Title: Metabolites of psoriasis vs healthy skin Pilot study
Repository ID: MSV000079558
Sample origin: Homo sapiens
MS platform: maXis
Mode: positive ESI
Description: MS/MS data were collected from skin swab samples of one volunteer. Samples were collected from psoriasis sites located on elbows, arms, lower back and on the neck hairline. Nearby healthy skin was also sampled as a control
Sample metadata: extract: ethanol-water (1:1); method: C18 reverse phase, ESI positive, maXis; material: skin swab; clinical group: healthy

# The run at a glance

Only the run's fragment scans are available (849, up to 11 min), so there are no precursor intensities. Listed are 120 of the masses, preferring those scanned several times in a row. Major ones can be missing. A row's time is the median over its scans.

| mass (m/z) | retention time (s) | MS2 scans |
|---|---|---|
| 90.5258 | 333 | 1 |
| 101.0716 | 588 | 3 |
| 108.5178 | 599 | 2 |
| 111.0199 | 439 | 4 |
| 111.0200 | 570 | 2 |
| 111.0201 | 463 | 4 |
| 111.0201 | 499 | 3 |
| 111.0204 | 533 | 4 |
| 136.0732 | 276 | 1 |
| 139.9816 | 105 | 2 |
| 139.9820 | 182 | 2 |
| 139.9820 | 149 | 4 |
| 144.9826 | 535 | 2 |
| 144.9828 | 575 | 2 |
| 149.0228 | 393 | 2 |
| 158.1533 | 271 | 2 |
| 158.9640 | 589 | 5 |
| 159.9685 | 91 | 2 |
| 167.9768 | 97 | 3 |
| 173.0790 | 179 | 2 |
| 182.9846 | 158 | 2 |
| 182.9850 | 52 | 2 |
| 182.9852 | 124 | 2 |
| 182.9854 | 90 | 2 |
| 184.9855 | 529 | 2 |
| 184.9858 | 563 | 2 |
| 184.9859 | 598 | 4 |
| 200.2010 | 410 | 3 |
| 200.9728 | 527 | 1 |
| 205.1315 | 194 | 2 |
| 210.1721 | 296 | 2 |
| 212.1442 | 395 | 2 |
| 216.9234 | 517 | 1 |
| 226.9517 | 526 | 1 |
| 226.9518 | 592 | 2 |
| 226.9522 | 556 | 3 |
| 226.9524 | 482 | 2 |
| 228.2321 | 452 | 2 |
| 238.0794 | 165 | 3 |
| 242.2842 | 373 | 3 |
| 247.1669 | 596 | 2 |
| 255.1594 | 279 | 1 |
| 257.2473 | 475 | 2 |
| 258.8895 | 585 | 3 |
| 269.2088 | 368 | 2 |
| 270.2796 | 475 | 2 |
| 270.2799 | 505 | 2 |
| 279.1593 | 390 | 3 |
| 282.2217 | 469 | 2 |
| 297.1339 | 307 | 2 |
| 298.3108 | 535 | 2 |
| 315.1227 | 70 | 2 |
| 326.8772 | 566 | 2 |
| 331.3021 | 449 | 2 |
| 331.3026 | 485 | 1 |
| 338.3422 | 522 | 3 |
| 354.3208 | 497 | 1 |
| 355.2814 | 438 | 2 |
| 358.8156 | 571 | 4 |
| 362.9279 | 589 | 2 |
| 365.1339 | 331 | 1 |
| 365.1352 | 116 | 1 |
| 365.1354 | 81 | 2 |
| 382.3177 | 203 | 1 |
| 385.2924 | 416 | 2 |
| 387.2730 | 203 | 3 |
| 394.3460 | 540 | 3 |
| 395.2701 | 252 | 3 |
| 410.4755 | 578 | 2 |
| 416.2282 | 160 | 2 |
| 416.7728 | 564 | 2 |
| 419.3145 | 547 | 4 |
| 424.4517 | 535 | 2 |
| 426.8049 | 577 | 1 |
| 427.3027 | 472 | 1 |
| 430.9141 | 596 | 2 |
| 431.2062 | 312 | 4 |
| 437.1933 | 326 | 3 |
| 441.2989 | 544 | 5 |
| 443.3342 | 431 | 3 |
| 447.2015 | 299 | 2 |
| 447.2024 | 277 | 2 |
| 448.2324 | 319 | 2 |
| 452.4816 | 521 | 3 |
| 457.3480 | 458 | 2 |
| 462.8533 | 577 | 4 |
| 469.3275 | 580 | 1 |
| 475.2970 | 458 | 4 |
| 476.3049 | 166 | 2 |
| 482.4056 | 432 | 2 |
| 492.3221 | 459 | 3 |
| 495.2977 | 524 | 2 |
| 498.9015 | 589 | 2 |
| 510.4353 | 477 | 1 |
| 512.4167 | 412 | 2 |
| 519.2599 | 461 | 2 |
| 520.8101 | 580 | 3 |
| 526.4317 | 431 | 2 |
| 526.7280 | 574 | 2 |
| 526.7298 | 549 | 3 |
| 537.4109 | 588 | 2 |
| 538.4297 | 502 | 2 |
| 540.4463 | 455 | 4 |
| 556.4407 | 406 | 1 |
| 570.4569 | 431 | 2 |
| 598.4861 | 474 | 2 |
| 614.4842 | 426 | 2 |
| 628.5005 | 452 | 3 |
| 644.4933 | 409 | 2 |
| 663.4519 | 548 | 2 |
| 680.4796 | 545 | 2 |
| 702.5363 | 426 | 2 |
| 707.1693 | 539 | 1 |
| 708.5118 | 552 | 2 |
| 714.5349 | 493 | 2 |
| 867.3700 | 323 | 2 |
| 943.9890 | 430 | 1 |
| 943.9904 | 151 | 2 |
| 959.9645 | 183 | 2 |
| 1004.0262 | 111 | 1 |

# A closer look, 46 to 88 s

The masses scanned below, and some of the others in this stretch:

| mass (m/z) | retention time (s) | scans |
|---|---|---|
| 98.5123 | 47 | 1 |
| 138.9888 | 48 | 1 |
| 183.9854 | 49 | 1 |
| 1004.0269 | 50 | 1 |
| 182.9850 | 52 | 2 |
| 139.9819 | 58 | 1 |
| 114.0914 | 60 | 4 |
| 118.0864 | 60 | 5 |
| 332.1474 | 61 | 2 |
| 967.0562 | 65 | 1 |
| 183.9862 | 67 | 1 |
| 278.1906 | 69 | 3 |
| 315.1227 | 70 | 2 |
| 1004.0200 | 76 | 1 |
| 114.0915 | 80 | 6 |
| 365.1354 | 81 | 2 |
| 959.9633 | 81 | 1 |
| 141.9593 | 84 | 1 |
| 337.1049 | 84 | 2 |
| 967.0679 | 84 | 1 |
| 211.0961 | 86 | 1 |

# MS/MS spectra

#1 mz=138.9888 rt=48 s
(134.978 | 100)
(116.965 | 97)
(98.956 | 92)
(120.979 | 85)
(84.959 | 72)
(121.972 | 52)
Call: Likely inorganic or metal-containing ion.

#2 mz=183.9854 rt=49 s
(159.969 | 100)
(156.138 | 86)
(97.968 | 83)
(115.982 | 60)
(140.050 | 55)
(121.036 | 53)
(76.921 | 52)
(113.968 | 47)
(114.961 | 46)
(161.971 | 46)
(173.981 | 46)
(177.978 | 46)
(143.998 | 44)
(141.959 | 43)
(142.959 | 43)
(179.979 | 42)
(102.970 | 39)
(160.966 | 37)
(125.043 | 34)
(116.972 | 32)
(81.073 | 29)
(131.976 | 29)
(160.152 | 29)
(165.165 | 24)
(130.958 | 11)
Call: Likely inorganic or metal-containing ion.

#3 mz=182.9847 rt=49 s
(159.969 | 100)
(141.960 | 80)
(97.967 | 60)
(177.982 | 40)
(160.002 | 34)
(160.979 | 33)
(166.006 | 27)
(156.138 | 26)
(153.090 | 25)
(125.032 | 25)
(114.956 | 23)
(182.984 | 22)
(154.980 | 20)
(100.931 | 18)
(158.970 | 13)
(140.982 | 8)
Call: Likely inorganic or metal-containing ion.

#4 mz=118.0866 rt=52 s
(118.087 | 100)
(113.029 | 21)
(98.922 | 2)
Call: Tentative composition C5H12NO2+.

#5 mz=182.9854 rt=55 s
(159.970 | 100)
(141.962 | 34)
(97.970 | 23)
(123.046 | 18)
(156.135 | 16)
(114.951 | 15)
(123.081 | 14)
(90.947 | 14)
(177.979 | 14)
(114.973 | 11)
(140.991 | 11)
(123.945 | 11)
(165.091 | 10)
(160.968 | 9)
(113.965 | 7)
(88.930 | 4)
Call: Likely inorganic or metal-containing ion.

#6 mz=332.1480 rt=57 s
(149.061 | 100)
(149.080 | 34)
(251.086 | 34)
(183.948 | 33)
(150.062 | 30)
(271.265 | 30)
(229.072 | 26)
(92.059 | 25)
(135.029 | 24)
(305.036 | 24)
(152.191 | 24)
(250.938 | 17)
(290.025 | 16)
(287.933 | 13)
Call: Tentative composition C18H22NO5+. A better scan would help confirm this. Some main peaks are unassigned, so the spectrum may be mixed.

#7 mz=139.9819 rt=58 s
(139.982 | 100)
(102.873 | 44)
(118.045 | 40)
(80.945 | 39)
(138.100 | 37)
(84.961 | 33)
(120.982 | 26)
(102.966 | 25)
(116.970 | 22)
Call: Likely inorganic or metal-containing ion.

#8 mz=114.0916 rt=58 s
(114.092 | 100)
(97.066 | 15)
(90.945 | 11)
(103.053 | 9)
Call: Neutral losses: NH3 to 97.066. Composition C6H12NO+; not identified further.

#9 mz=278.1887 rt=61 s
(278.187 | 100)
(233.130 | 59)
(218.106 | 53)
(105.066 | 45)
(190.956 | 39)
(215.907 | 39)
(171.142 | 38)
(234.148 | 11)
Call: Neutral losses: C2H7N to 233.130.

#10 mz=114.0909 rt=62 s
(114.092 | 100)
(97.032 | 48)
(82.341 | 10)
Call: Tentative composition C6H12NO+. A better scan would help confirm this.

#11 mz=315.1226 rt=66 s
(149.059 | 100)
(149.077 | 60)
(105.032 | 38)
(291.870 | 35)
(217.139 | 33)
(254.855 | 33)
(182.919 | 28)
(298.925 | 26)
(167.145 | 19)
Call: Tentatively Diethylene glycol dibenzoate, O=C(OCCOCCOC(=O)c1ccccc1)c1ccccc1 (C18H18O5, [M+H]+). Some main peaks are unassigned, so the spectrum may be mixed.

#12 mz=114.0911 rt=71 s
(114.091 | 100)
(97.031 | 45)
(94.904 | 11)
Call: Tentative composition C6H12NO+. A better scan would help confirm this.

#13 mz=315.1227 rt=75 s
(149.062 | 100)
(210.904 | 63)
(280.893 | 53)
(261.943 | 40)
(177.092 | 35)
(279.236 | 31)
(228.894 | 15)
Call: Tentative composition C18H19O5+. A better scan would help confirm this. Some main peaks are unassigned, so the spectrum may be mixed.

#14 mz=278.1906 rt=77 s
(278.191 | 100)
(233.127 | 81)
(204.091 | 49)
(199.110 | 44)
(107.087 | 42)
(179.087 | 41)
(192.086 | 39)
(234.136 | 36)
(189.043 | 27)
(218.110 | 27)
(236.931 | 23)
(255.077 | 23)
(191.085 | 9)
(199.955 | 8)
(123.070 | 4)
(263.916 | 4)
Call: Tentative composition C20H24N+.

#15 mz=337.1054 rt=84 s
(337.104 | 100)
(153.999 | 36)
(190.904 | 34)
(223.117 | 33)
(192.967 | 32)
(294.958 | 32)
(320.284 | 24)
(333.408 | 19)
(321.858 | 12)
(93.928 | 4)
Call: Tentative composition C18H18NaO5+. This ion alone may not settle the call. Some main peaks are unassigned, so the spectrum may be mixed.

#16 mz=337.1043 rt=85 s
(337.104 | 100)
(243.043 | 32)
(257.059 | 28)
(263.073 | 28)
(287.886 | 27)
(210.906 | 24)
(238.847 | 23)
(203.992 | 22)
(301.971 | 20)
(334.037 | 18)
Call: Tentative composition C18H18NaO5+. This ion alone may not settle the call.

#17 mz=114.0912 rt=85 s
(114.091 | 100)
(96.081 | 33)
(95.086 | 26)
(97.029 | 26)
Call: Neutral losses: H2O to 96.081. Ion C6H12NO+, likely [M+H]+ of C6H11NO; structure open.

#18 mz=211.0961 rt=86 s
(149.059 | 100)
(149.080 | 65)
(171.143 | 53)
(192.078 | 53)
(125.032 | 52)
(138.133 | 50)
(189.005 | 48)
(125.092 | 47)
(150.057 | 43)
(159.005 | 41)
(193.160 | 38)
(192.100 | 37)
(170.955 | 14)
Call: Tentative composition C11H15O4+. A better scan would help confirm this. Some main peaks are unassigned, so the spectrum may be mixed.

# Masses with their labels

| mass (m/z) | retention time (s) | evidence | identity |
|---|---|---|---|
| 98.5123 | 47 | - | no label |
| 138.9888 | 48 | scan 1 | probably an inorganic or metal-containing ion |
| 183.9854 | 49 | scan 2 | probably an inorganic or metal-containing ion |
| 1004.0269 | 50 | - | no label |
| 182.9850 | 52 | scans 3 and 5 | probably an inorganic or metal-containing ion |
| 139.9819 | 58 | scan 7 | probably an inorganic or metal-containing ion |
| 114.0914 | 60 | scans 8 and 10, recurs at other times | probably C6H12NO+ (perhaps background, or a peak's tail) |
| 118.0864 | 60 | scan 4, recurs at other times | tentatively C5H12NO2+ (perhaps background, or a peak's tail) |
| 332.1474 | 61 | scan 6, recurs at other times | tentatively C18H22NO5+ (the spectrum may be mixed) (perhaps background, or a peak's tail) |
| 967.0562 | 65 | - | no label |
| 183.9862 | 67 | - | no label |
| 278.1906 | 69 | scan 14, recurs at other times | tentatively C20H24N+ (perhaps background, or a peak's tail) |
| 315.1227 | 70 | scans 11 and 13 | tentatively Diethylene glycol dibenzoate, C18H18O5 [M+H]+ (the spectrum may be mixed), usually a lab contaminant |
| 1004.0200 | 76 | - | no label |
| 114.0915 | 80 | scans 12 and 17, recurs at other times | probably C6H11NO [M+H]+ (perhaps background, or a peak's tail) |
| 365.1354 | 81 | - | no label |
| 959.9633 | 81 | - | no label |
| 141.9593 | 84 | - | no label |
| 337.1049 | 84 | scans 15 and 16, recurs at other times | tentatively C18H18NaO5+ (the spectrum may be mixed) (perhaps background, or a peak's tail) |
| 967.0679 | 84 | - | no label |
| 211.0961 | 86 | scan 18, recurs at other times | tentatively C11H15O4+ (the spectrum may be mixed) (perhaps background, or a peak's tail) |